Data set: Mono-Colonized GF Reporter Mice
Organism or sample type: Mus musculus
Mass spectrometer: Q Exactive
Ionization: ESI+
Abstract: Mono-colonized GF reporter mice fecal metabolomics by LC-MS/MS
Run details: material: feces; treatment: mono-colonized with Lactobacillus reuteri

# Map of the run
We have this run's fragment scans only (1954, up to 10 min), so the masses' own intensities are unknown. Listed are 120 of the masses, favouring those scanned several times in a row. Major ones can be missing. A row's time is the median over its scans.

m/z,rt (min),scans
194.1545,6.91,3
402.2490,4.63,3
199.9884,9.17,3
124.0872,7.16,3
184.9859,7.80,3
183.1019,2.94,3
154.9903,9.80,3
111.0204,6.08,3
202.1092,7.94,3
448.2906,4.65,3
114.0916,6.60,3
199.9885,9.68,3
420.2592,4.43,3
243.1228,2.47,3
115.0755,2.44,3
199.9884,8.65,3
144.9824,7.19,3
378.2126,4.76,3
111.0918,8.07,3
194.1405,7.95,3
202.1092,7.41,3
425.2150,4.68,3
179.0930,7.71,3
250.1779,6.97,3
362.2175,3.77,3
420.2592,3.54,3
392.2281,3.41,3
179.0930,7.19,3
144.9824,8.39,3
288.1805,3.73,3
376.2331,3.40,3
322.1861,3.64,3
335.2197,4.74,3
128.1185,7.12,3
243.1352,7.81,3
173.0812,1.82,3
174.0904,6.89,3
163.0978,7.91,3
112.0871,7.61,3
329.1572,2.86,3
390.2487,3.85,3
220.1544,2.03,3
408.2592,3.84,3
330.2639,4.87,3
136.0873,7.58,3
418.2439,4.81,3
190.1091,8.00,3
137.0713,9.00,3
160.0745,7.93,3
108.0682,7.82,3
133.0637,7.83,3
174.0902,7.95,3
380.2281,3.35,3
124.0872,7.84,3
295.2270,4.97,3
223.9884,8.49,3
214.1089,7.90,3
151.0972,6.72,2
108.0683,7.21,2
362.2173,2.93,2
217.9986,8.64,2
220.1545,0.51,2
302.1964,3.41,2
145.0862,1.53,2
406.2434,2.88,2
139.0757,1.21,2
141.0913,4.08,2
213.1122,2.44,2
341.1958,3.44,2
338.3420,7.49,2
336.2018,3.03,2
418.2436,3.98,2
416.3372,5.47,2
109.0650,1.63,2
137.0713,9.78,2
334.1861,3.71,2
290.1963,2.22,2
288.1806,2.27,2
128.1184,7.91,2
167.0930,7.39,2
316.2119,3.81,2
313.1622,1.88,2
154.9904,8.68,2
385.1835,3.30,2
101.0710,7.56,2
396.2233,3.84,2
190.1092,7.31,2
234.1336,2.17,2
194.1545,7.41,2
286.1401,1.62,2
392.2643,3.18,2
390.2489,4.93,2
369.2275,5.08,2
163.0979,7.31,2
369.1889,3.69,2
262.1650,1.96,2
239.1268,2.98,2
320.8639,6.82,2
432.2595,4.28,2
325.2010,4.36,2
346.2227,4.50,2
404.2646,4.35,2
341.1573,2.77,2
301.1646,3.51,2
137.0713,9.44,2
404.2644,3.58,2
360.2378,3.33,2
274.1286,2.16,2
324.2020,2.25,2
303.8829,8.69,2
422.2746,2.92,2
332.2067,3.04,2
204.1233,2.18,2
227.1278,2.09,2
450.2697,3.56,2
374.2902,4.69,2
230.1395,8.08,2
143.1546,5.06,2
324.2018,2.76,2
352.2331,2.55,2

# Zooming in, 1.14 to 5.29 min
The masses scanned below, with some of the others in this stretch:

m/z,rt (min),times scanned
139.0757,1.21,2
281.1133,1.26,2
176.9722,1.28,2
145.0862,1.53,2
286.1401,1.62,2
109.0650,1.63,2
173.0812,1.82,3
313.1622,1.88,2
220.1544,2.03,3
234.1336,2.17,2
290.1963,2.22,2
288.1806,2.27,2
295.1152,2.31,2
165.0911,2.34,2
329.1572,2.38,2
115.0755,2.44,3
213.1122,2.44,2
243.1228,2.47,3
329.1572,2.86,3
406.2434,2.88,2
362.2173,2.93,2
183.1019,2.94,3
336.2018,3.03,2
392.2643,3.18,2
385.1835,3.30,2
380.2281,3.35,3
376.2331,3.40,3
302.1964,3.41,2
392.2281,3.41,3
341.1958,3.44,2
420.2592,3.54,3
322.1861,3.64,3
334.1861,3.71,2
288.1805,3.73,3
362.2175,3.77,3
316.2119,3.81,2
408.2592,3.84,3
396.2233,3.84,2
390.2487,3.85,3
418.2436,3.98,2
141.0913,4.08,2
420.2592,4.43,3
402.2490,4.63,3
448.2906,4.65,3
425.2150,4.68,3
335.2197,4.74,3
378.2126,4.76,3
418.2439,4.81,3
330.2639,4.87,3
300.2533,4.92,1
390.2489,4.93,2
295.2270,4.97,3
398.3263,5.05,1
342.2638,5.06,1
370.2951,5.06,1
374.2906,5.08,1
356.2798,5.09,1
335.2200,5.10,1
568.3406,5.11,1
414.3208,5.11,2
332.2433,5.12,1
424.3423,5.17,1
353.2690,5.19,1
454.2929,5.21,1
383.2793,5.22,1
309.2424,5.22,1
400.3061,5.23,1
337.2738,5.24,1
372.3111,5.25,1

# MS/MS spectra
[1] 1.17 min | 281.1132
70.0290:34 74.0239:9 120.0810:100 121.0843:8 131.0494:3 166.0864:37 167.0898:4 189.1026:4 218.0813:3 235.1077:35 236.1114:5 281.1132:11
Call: Tentatively beta-aspartyl-phenylalanine, NC(CC(=O)NC(Cc1ccccc1)C(=O)O)C(=O)O (C13H16N2O5, [M+H]+).
Peak formulas, by exact mass:
70.0290 C3H4NO+
74.0239 C2H4NO2+
120.0810 C8H10N+
166.0864 C9H12NO2+
235.1077 C12H15N2O3+ (loss of CH2O2)
281.1132 C13H17N2O5+ precursor
Candidates for C13H16N2O5 [M+H]+, with the chance of each:
0.62 beta-aspartyl-phenylalanine, NC(CC(=O)NC(Cc1ccccc1)C(=O)O)C(=O)O
0.05 Asp-Phe, NC(CC(=O)O)C(=O)NC(Cc1ccccc1)C(=O)O
0.33 something else

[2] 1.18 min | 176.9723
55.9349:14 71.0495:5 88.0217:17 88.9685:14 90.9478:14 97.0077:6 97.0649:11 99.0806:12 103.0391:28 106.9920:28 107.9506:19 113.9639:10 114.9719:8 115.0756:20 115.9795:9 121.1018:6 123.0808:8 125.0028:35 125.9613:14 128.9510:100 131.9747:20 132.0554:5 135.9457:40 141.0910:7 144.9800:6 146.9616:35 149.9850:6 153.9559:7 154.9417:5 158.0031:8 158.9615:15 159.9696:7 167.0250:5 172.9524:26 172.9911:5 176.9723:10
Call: Reads as inorganic or metal-containing ion.

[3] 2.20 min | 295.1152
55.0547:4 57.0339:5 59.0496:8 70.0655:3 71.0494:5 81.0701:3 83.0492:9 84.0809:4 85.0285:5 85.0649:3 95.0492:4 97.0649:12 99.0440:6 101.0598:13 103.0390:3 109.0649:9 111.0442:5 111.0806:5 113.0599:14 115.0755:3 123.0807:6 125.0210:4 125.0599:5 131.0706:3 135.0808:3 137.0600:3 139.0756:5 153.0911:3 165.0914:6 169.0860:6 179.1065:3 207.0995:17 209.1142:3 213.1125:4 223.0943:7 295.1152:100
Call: Losses from the precursor: C3H2O3 to 209.1142. Low-mass fragments fit 135.0808 C9H11O+, 131.0706 C6H11O3+, 125.0599 C7H9O2+, 115.0755 C6H11O2+, 113.0599 C6H9O2+, 111.0806 C7H11O+, 111.0442 C6H7O2+, 109.0649 C7H9O+, 103.0390 C4H7O3+, 101.0598 C5H9O2+, 97.0649 C6H9O+, 95.0492 C6H7O+, 85.0649 C5H9O+, 85.0285 C4H5O2+, 84.0809 C5H10N+, 83.0492 C5H7O+, 81.0701 C6H9+, 71.0494 C4H7O+, 70.0655 C4H8N+, 59.0496 C3H7O+, 57.0339 C3H5O+, 55.0547 C4H7+. No formula scored well. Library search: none.

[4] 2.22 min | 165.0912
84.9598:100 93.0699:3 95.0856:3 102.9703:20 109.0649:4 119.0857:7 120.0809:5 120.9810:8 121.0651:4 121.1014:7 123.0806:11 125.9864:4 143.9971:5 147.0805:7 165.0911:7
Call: The ion is C10H13O2+. Some main peaks are unassigned, so the spectrum may be mixed.

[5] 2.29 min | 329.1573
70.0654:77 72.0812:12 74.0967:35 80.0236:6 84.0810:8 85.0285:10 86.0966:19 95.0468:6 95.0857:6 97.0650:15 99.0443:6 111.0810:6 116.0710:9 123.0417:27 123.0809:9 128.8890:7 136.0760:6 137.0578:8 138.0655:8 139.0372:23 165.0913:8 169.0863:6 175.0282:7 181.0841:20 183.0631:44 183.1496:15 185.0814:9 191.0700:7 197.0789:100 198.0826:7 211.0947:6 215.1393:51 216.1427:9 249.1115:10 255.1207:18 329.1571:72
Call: Low-mass fragments fit 136.0760 C8H10NO+, 116.0710 C5H10NO2+, 111.0810 C7H11O+, 99.0443 C5H7O2+, 97.0650 C6H9O+, 95.0857 C7H11+, 86.0966 C5H12N+, 85.0285 C4H5O2+, 84.0810 C5H10N+, 74.0967 C4H12N+, 72.0812 C4H10N+, 70.0654 C4H8N+. No formula scored well. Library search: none.

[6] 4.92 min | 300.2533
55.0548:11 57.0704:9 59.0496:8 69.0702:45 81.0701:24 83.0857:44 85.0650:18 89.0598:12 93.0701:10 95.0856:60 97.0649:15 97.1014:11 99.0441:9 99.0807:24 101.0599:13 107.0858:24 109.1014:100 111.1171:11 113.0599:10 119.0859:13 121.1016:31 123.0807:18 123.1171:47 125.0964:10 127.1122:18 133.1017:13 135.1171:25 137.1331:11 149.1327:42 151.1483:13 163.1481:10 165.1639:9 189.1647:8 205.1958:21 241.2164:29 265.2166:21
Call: The ion is C17H34NO3+.
Peak formulas, by exact mass:
55.0548 C4H7+
57.0704 C4H9+
59.0496 C3H7O+
69.0702 C5H9+
81.0701 C6H9+
83.0857 C6H11+
85.0650 C5H9O+
93.0701 C7H9+
95.0856 C7H11+
97.0649 C6H9O+
97.1014 C7H13+
99.0441 C5H7O2+
99.0807 C6H11O+
101.0599 C5H9O2+
107.0858 C8H11+
109.1014 C8H13+
111.1171 C8H15+
113.0599 C6H9O2+
119.0859 C9H11+
123.1171 C9H15+
125.0964 C8H13O+
127.1122 C8H15O+
133.1017 C10H13+
135.1171 C10H15+
137.1331 C10H17+
149.1327 C11H17+
151.1483 C11H19+
163.1481 C12H19+
165.1639 C12H21+
189.1647 C14H21+
205.1958 C15H25+
241.2164 C15H29O2+ (loss of C2H5NO)
265.2166 C17H29O2+ (loss of H2O + NH3)

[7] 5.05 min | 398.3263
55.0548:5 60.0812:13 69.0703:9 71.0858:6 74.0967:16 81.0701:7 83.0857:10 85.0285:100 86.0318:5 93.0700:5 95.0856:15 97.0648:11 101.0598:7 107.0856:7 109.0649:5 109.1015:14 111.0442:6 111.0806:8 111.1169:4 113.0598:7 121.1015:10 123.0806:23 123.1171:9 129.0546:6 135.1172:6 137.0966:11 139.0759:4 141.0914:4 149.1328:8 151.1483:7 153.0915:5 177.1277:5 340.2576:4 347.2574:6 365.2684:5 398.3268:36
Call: The ion is C23H44NO4+. Class: Fatty Acyls.
Peak formulas, by exact mass:
55.0548 C4H7+
60.0812 C3H10N+
69.0703 C5H9+
71.0858 C5H11+
74.0967 C4H12N+
81.0701 C6H9+
83.0857 C6H11+
85.0285 C4H5O2+
93.0700 C7H9+
95.0856 C7H11+
97.0648 C6H9O+
101.0598 C5H9O2+
107.0856 C8H11+
109.0649 C7H9O+
109.1015 C8H13+
111.0442 C6H7O2+
111.0806 C7H11O+
113.0598 C6H9O2+
123.1171 C9H15+
129.0546 C6H9O3+
135.1172 C10H15+
139.0759 C8H11O2+
141.0914 C8H13O2+
149.1328 C11H17+
151.1483 C11H19+
153.0915 C9H13O2+
177.1277 C12H17O+
398.3268 C23H44NO4+ precursor

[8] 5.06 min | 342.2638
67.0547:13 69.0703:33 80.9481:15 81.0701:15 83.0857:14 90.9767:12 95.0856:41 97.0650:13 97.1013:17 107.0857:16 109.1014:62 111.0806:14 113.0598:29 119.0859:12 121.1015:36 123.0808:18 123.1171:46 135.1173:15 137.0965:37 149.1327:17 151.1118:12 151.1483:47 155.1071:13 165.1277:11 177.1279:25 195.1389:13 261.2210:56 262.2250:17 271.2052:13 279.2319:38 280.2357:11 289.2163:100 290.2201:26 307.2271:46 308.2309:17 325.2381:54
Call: The ion is C19H36NO4+.
Peak formulas, by exact mass:
67.0547 C5H7+
69.0703 C5H9+
81.0701 C6H9+
83.0857 C6H11+
95.0856 C7H11+
97.0650 C6H9O+
97.1013 C7H13+
107.0857 C8H11+
109.1014 C8H13+
111.0806 C7H11O+
113.0598 C6H9O2+
119.0859 C9H11+
123.1171 C9H15+
135.1173 C10H15+
149.1327 C11H17+
151.1118 C10H15O+
151.1483 C11H19+
155.1071 C9H15O2+
165.1277 C11H17O+
177.1279 C12H17O+
195.1389 C12H19O2+
261.2210 C18H29O+
271.2052 C19H27O+
279.2319 C18H31O2+ (loss of CH5NO2)
289.2163 C19H29O2+ (loss of 2 H2O + NH3)
307.2271 C19H31O3+ (loss of H2O + NH3)
325.2381 C19H33O4+ (loss of NH3)

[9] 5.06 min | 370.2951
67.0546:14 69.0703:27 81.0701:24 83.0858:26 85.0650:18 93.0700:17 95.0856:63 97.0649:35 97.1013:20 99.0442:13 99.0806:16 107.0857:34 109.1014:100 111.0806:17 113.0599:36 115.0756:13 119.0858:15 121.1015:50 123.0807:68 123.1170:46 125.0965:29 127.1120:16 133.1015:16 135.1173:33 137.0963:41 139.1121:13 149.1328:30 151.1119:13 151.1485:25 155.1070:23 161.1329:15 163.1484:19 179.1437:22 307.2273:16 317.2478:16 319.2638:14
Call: The ion is C21H40NO4+.
Peak formulas, by exact mass:
67.0546 C5H7+
69.0703 C5H9+
81.0701 C6H9+
83.0858 C6H11+
85.0650 C5H9O+
93.0700 C7H9+
95.0856 C7H11+
97.0649 C6H9O+
97.1013 C7H13+
99.0442 C5H7O2+
99.0806 C6H11O+
107.0857 C8H11+
109.1014 C8H13+
111.0806 C7H11O+
113.0599 C6H9O2+
115.0756 C6H11O2+
119.0858 C9H11+
123.1170 C9H15+
125.0965 C8H13O+
127.1120 C8H15O+
133.1015 C10H13+
135.1173 C10H15+
139.1121 C9H15O+
149.1328 C11H17+
151.1119 C10H15O+
151.1485 C11H19+
155.1070 C9H15O2+
161.1329 C12H17+
163.1484 C12H19+
179.1437 C12H19O+
307.2273 C19H31O3+
317.2478 C21H33O2+ (loss of 2 H2O + NH3)

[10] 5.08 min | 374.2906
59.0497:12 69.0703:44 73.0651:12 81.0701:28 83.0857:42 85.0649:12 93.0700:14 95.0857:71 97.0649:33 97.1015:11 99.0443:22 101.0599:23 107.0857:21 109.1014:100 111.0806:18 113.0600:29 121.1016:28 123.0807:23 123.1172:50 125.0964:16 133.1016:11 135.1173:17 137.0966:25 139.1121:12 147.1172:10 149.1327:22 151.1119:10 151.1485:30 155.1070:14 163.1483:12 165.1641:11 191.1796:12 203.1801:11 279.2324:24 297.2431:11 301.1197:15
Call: C20H40NO5+; most likely C20H36O5 as [M+NH4]+. No structure assigned.
Peak formulas, by exact mass:
59.0497 C3H7O+
69.0703 C5H9+
73.0651 C4H9O+
81.0701 C6H9+
83.0857 C6H11+
85.0649 C5H9O+
93.0700 C7H9+
95.0857 C7H11+
97.0649 C6H9O+
97.1015 C7H13+
99.0443 C5H7O2+
101.0599 C5H9O2+
107.0857 C8H11+
109.1014 C8H13+
111.0806 C7H11O+
113.0600 C6H9O2+
123.1172 C9H15+
125.0964 C8H13O+
133.1016 C10H13+
135.1173 C10H15+
139.1121 C9H15O+
147.1172 C11H15+
149.1327 C11H17+
151.1119 C10H15O+
151.1485 C11H19+
155.1070 C9H15O2+
163.1483 C12H19+
165.1641 C12H21+
191.1796 C14H23+
203.1801 C15H23+
279.2324 C18H31O2+
297.2431 C18H33O3+ (loss of C2H7NO2)

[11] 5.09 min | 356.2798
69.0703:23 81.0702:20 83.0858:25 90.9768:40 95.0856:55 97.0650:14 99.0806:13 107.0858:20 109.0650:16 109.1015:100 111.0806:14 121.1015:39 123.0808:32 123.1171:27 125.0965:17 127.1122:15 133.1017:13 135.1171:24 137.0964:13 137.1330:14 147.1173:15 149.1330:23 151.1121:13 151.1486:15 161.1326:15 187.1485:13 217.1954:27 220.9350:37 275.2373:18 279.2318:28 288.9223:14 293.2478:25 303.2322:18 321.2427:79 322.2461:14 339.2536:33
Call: The ion is C20H38NO4+.
Peak formulas, by exact mass:
69.0703 C5H9+
81.0702 C6H9+
83.0858 C6H11+
95.0856 C7H11+
97.0650 C6H9O+
99.0806 C6H11O+
107.0858 C8H11+
109.0650 C7H9O+
109.1015 C8H13+
111.0806 C7H11O+
123.1171 C9H15+
125.0965 C8H13O+
127.1122 C8H15O+
133.1017 C10H13+
135.1171 C10H15+
137.1330 C10H17+
147.1173 C11H15+
149.1330 C11H17+
151.1121 C10H15O+
151.1486 C11H19+
161.1326 C12H17+
187.1485 C14H19+
275.2373 C19H31O+
279.2318 C18H31O2+ (loss of C2H7NO2)
293.2478 C19H33O2+ (loss of CH5NO2)
303.2322 C20H31O2+ (loss of 2 H2O + NH3)
321.2427 C20H33O3+ (loss of H2O + NH3)
339.2536 C20H35O4+ (loss of NH3)

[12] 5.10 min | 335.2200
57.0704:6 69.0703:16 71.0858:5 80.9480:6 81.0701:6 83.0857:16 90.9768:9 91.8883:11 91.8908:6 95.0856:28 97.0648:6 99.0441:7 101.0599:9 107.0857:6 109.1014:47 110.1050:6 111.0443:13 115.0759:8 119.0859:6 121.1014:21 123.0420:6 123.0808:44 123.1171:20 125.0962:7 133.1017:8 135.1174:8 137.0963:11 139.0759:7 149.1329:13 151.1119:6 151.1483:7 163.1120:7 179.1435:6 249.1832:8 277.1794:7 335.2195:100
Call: The ion is C18H32NaO4+. Another ion of the same compound would help confirm this.
Peak formulas, by exact mass:
57.0704 C4H9+
69.0703 C5H9+
71.0858 C5H11+
81.0701 C6H9+
83.0857 C6H11+
95.0856 C7H11+
97.0648 C6H9O+
99.0441 C5H7O2+
101.0599 C5H9O2+
107.0857 C8H11+
109.1014 C8H13+
111.0443 C6H7O2+
115.0759 C6H11O2+
119.0859 C9H11+
123.0420 C5H8NaO2+
123.1171 C9H15+
125.0962 C8H13O+
133.1017 C10H13+
135.1174 C10H15+
139.0759 C8H11O2+
149.1329 C11H17+
151.1119 C10H15O+
151.1483 C11H19+
163.1120 C11H15O+
179.1435 C12H19O+
249.1832 C14H26NaO2+ (loss of C4H6O2)
335.2195 C18H32NaO4+ precursor

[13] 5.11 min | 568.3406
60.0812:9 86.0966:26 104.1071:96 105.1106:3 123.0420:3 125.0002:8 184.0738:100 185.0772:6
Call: Lipid: LPC 22:6 (C30H50NO7P, [M+H]+). Double-bond position and branching are not determined.
Peak formulas, by exact mass:
60.0812 C3H10N+
86.0966 C5H12N+
104.1071 C5H14NO+
125.0002 C2H6O4P+
184.0738 C5H15NO4P+

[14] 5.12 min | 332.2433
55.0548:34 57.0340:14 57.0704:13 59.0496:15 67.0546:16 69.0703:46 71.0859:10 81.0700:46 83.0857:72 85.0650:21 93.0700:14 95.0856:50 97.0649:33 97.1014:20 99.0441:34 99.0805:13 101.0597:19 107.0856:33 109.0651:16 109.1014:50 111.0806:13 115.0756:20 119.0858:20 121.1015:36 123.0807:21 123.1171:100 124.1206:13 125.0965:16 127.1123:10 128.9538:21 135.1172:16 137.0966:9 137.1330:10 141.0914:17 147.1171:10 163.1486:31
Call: C17H34NO5+; most likely C17H30O5 as [M+NH4]+. No structure assigned.
Peak formulas, by exact mass:
55.0548 C4H7+
57.0340 C3H5O+
57.0704 C4H9+
59.0496 C3H7O+
67.0546 C5H7+
69.0703 C5H9+
71.0859 C5H11+
81.0700 C6H9+
83.0857 C6H11+
85.0650 C5H9O+
93.0700 C7H9+
95.0856 C7H11+
97.0649 C6H9O+
97.1014 C7H13+
99.0441 C5H7O2+
99.0805 C6H11O+
101.0597 C5H9O2+
107.0856 C8H11+
109.0651 C7H9O+
109.1014 C8H13+
111.0806 C7H11O+
115.0756 C6H11O2+
119.0858 C9H11+
123.1171 C9H15+
125.0965 C8H13O+
127.1123 C8H15O+
135.1172 C10H15+
137.1330 C10H17+
141.0914 C8H13O2+
147.1171 C11H15+
163.1486 C12H19+

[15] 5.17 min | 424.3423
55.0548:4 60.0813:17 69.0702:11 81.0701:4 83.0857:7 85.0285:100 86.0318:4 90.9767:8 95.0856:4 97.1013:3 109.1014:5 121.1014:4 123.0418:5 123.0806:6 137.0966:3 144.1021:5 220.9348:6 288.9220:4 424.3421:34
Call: The ion is C25H46NO4+. Class: Fatty Acyls.
Peak formulas, by exact mass:
60.0813 C3H10N+
69.0702 C5H9+
83.0857 C6H11+
85.0285 C4H5O2+
95.0856 C7H11+
109.1014 C8H13+
144.1021 C7H14NO2+
424.3421 C25H46NO4+ precursor

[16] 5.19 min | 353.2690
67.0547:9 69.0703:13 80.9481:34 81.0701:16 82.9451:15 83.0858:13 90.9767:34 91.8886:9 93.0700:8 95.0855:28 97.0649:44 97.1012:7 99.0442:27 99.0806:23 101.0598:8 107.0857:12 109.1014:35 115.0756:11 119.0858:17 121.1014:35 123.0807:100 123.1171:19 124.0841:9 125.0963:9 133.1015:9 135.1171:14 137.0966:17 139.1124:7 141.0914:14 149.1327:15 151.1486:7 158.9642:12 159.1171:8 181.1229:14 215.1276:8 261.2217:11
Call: The ion is C21H37O4+.
Peak formulas, by exact mass:
67.0547 C5H7+
69.0703 C5H9+
81.0701 C6H9+
83.0858 C6H11+
93.0700 C7H9+
95.0855 C7H11+
97.0649 C6H9O+
97.1012 C7H13+
99.0442 C5H7O2+
99.0806 C6H11O+
101.0598 C5H9O2+
107.0857 C8H11+
109.1014 C8H13+
115.0756 C6H11O2+
119.0858 C9H11+
123.1171 C9H15+
125.0963 C8H13O+
133.1015 C10H13+
135.1171 C10H15+
139.1124 C9H15O+
141.0914 C8H13O2+
149.1327 C11H17+
151.1486 C11H19+
159.1171 C12H15+
181.1229 C11H17O2+
215.1276 C11H19O4+
261.2217 C18H29O+ (loss of C3H8O3)

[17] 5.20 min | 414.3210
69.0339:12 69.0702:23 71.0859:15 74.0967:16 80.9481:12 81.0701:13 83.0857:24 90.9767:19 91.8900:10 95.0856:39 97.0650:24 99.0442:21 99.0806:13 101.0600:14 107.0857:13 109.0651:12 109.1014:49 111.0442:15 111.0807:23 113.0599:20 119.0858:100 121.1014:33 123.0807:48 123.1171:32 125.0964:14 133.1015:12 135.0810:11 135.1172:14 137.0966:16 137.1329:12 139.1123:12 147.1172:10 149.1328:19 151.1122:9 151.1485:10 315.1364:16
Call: C23H44NO5+; most likely C23H40O5 as [M+NH4]+. No structure assigned.
Peak formulas, by exact mass:
69.0339 C4H5O+
69.0702 C5H9+
71.0859 C5H11+
81.0701 C6H9+
83.0857 C6H11+
95.0856 C7H11+
97.0650 C6H9O+
99.0442 C5H7O2+
99.0806 C6H11O+
101.0600 C5H9O2+
107.0857 C8H11+
109.0651 C7H9O+
109.1014 C8H13+
111.0442 C6H7O2+
111.0807 C7H11O+
113.0599 C6H9O2+
119.0858 C9H11+
123.1171 C9H15+
125.0964 C8H13O+
133.1015 C10H13+
135.0810 C9H11O+
135.1172 C10H15+
137.1329 C10H17+
139.1123 C9H15O+
147.1172 C11H15+
149.1328 C11H17+
151.1122 C10H15O+
151.1485 C11H19+

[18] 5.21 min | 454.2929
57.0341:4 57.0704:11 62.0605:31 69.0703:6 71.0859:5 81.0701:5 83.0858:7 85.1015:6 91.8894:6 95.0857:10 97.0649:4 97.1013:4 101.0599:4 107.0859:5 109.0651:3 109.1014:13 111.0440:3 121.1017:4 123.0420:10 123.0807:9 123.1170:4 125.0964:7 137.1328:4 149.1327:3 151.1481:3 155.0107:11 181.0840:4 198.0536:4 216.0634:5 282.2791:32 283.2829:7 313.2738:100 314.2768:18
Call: LPE 16:0, C21H44NO7P, [M+H]+; lysophosphatidylethanolamine by its class-specific fragments. The spectrum gives chain length, not branching or attachment site.
Peak formulas, by exact mass:
57.0341 C3H5O+
57.0704 C4H9+
62.0605 C2H8NO+
69.0703 C5H9+
71.0859 C5H11+
81.0701 C6H9+
83.0858 C6H11+
85.1015 C6H13+
95.0857 C7H11+
97.1013 C7H13+
107.0859 C8H11+
109.1014 C8H13+
123.1170 C9H15+
125.0964 C8H13O+
155.0107 C3H8O5P+
216.0634 C5H15NO6P+
282.2791 C18H36NO+
313.2738 C19H37O3+

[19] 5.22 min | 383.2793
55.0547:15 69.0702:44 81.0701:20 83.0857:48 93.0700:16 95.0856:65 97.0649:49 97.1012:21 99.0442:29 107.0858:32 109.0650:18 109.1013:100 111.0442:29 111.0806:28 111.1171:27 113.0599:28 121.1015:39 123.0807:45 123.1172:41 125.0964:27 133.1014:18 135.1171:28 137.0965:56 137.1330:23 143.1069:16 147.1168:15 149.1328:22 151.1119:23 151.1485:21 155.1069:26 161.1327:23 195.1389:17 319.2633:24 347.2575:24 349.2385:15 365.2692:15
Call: The ion is C22H39O5+.
Peak formulas, by exact mass:
55.0547 C4H7+
69.0702 C5H9+
81.0701 C6H9+
83.0857 C6H11+
93.0700 C7H9+
95.0856 C7H11+
97.0649 C6H9O+
97.1012 C7H13+
99.0442 C5H7O2+
107.0858 C8H11+
109.0650 C7H9O+
109.1013 C8H13+
111.0442 C6H7O2+
111.0806 C7H11O+
111.1171 C8H15+
113.0599 C6H9O2+
123.1172 C9H15+
125.0964 C8H13O+
133.1014 C10H13+
135.1171 C10H15+
137.1330 C10H17+
143.1069 C8H15O2+
147.1168 C11H15+
149.1328 C11H17+
151.1119 C10H15O+
151.1485 C11H19+
155.1069 C9H15O2+
161.1327 C12H17+
195.1389 C12H19O2+
319.2633 C21H35O2+ (loss of CH2O2 + H2O)
347.2575 C22H35O3+ (loss of 2 H2O)
349.2385 C21H33O4+
365.2692 C22H37O4+ (loss of H2O)

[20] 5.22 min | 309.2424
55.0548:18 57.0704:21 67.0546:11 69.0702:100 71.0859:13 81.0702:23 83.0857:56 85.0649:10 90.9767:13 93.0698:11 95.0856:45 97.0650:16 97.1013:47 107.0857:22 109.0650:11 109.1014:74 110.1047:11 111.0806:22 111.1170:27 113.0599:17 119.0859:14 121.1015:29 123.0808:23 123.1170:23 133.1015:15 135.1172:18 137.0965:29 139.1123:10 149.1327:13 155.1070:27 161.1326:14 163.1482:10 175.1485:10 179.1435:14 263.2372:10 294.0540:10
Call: The ion is C19H33O3+.
Peak formulas, by exact mass:
55.0548 C4H7+
57.0704 C4H9+
67.0546 C5H7+
69.0702 C5H9+
71.0859 C5H11+
81.0702 C6H9+
83.0857 C6H11+
85.0649 C5H9O+
93.0698 C7H9+
95.0856 C7H11+
97.0650 C6H9O+
97.1013 C7H13+
107.0857 C8H11+
109.0650 C7H9O+
109.1014 C8H13+
111.0806 C7H11O+
111.1170 C8H15+
113.0599 C6H9O2+
119.0859 C9H11+
123.1170 C9H15+
133.1015 C10H13+
135.1172 C10H15+
139.1123 C9H15O+
149.1327 C11H17+
155.1070 C9H15O2+
161.1326 C12H17+
163.1482 C12H19+
175.1485 C13H19+
179.1435 C12H19O+
263.2372 C18H31O+ (loss of CH2O2)

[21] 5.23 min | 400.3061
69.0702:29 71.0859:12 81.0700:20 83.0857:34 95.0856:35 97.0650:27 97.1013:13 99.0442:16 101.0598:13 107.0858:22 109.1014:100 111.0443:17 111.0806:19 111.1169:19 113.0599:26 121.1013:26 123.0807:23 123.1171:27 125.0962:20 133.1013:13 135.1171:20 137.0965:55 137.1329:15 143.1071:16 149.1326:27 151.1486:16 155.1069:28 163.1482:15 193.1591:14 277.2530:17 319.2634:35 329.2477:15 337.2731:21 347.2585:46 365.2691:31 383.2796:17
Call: The ion is C22H42NO5+.
Peak formulas, by exact mass:
69.0702 C5H9+
71.0859 C5H11+
81.0700 C6H9+
83.0857 C6H11+
95.0856 C7H11+
97.0650 C6H9O+
97.1013 C7H13+
99.0442 C5H7O2+
101.0598 C5H9O2+
107.0858 C8H11+
109.1014 C8H13+
111.0443 C6H7O2+
111.0806 C7H11O+
111.1169 C8H15+
113.0599 C6H9O2+
123.1171 C9H15+
125.0962 C8H13O+
133.1013 C10H13+
135.1171 C10H15+
137.1329 C10H17+
143.1071 C8H15O2+
149.1326 C11H17+
151.1486 C11H19+
155.1069 C9H15O2+
163.1482 C12H19+
193.1591 C13H21O+
277.2530 C19H33O+
319.2634 C21H35O2+
329.2477 C22H33O2+
337.2731 C21H37O3+ (loss of CH5NO2)
347.2585 C22H35O3+ (loss of 2 H2O + NH3)
365.2691 C22H37O4+ (loss of H2O + NH3)
383.2796 C22H39O5+ (loss of NH3)

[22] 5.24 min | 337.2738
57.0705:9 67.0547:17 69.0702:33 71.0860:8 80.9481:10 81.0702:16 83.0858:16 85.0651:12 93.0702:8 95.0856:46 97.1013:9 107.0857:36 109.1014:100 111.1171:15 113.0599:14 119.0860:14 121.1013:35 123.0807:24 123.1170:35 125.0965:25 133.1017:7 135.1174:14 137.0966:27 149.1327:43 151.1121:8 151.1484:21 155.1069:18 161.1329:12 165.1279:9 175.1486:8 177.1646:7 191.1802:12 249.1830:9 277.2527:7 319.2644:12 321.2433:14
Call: The ion is C21H37O3+.
Peak formulas, by exact mass:
57.0705 C4H9+
67.0547 C5H7+
69.0702 C5H9+
71.0860 C5H11+
81.0702 C6H9+
83.0858 C6H11+
85.0651 C5H9O+
93.0702 C7H9+
95.0856 C7H11+
97.1013 C7H13+
107.0857 C8H11+
109.1014 C8H13+
111.1171 C8H15+
113.0599 C6H9O2+
119.0860 C9H11+
123.1170 C9H15+
125.0965 C8H13O+
133.1017 C10H13+
135.1174 C10H15+
149.1327 C11H17+
151.1121 C10H15O+
151.1484 C11H19+
155.1069 C9H15O2+
161.1329 C12H17+
165.1279 C11H17O+
175.1486 C13H19+
177.1646 C13H21+
191.1802 C14H23+
277.2527 C19H33O+ (loss of C2H4O2)
319.2644 C21H35O2+ (loss of H2O)
321.2433 C20H33O3+ (loss of CH4)

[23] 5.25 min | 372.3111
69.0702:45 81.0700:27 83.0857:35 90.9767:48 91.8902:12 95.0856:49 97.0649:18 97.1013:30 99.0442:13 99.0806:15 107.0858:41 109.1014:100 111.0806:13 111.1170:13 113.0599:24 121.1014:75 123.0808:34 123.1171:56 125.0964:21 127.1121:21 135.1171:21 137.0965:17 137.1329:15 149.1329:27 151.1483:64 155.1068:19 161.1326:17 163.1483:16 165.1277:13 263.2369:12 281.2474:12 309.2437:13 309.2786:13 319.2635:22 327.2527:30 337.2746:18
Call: The ion is C21H42NO4+.
Peak formulas, by exact mass:
69.0702 C5H9+
81.0700 C6H9+
83.0857 C6H11+
95.0856 C7H11+
97.0649 C6H9O+
97.1013 C7H13+
99.0442 C5H7O2+
99.0806 C6H11O+
107.0858 C8H11+
109.1014 C8H13+
111.0806 C7H11O+
111.1170 C8H15+
113.0599 C6H9O2+
123.1171 C9H15+
125.0964 C8H13O+
127.1121 C8H15O+
135.1171 C10H15+
137.1329 C10H17+
149.1329 C11H17+
151.1483 C11H19+
155.1068 C9H15O2+
161.1326 C12H17+
163.1483 C12H19+
165.1277 C11H17O+
263.2369 C18H31O+
281.2474 C18H33O2+ (loss of C3H9NO2)
309.2437 C19H33O3+
309.2786 C20H37O2+ (loss of CH5NO2)
319.2635 C21H35O2+ (loss of 2 H2O + NH3)
327.2527 C19H35O4+ (loss of C2H7N)
337.2746 C21H37O3+ (loss of H2O + NH3)

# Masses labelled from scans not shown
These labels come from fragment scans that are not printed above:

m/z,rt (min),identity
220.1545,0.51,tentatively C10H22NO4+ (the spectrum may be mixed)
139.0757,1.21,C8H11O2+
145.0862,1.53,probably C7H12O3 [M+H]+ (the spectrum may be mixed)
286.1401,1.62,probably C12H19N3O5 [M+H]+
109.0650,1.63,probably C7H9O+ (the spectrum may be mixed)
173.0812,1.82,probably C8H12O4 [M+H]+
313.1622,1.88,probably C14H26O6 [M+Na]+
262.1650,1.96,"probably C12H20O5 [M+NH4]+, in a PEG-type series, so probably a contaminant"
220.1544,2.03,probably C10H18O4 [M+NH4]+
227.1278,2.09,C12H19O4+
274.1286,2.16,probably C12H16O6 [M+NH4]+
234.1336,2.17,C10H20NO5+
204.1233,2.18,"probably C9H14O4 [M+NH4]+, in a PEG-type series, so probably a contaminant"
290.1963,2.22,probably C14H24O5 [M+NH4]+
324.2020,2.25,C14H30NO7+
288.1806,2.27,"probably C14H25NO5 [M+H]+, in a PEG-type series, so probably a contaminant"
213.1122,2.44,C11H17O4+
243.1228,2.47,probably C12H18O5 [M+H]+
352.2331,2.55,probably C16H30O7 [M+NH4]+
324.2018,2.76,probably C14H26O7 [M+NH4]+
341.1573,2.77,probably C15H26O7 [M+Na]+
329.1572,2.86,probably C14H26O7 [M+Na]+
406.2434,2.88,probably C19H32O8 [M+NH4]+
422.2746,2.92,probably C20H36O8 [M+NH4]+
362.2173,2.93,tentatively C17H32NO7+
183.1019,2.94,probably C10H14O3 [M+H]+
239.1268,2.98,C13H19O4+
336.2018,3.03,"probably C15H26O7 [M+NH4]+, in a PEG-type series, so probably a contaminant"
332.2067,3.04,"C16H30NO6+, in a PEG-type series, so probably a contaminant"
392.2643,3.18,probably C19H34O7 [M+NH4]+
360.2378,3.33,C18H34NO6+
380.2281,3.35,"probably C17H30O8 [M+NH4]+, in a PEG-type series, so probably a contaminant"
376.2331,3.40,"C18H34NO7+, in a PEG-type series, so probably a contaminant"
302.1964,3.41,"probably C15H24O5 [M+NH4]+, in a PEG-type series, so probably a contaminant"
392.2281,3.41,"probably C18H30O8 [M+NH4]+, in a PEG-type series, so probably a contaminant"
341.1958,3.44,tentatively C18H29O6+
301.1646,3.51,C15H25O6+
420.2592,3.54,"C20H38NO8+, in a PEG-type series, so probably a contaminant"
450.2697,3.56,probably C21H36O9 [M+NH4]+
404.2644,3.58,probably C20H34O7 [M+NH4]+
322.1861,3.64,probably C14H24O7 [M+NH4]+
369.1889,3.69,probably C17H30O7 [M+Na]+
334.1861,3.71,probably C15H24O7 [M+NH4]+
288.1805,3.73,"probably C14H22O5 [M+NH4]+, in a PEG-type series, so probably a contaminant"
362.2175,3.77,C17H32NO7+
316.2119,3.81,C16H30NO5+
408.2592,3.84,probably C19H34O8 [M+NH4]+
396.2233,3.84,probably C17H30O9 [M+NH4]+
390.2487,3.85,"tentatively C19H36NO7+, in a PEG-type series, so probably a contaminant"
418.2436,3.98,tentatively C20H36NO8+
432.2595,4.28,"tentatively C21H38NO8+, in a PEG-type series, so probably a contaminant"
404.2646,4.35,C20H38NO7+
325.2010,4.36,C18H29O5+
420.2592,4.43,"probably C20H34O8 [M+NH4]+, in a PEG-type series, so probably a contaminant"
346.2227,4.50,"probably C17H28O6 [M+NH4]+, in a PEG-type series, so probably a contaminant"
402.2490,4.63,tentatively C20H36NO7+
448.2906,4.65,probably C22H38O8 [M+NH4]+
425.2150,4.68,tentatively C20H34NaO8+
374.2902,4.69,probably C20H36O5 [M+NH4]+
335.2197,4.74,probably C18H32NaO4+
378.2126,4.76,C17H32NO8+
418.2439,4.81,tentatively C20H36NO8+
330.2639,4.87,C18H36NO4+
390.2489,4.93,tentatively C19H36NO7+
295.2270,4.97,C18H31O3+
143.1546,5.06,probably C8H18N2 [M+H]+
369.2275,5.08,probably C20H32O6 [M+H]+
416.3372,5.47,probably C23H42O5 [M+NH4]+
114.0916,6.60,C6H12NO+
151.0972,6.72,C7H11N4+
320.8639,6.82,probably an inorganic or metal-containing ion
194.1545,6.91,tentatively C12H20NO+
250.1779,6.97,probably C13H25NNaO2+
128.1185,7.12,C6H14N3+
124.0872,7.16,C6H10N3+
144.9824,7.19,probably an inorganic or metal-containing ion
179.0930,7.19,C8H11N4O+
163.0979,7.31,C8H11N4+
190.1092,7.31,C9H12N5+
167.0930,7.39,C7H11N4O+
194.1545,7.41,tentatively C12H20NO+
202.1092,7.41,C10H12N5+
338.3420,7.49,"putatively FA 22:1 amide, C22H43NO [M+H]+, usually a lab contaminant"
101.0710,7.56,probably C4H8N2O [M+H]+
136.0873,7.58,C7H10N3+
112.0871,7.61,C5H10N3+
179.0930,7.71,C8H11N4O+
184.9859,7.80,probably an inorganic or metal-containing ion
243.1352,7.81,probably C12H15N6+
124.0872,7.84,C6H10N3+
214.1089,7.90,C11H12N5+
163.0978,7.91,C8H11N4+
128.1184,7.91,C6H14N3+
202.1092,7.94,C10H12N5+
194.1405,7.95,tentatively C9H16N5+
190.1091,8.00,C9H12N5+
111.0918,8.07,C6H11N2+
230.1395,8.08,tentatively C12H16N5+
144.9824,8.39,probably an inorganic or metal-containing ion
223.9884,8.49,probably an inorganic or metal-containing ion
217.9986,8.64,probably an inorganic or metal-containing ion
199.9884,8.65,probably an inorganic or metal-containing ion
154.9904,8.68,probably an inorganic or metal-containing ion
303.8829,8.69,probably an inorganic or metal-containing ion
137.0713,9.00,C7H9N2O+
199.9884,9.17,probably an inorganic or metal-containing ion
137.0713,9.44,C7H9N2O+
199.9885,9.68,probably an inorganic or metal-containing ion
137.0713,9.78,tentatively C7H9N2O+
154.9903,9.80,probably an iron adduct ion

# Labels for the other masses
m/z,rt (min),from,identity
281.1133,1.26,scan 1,"tentatively beta-aspartyl-phenylalanine, C13H16N2O5 [M+H]+"
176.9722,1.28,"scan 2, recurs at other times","probably an inorganic or metal-containing ion (perhaps background, or a peak's tail)"
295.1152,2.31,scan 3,no label
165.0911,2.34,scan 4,probably C10H13O2+ (the spectrum may be mixed)
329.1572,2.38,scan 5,no label
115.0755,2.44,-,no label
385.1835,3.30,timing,"probably [M+Na]+ of the molecule that gives 380.2281 (C17H30O8), in a PEG-type series, so probably a contaminant"
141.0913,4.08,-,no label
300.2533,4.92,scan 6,C17H34NO3+
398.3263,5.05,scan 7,C23H44NO4+
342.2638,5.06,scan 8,C19H36NO4+
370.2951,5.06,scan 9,C21H40NO4+
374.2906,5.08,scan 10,probably C20H36O5 [M+NH4]+
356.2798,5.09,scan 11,C20H38NO4+
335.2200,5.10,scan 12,probably C18H32NaO4+
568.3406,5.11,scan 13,"LPC 22:6, C30H50NO7P [M+H]+"
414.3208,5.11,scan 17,probably C23H40O5 [M+NH4]+
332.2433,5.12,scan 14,probably C17H30O5 [M+NH4]+
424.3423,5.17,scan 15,C25H46NO4+
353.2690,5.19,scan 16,C21H37O4+
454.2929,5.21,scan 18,"LPE 16:0, C21H44NO7P [M+H]+"
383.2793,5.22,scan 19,C22H39O5+
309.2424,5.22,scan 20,C19H33O3+
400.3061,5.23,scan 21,C22H42NO5+
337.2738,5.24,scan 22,C21H37O3+
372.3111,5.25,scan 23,C21H42NO4+
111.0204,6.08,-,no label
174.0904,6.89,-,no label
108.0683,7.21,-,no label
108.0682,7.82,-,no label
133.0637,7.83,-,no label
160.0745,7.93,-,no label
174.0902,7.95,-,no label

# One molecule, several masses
- At 3.35 min, 2 masses probably come from one molecule, C17H30O8, in a PEG-type series, so probably a contaminant: 380.2281 [M+NH4]+ and 385.1835 [M+Na]+.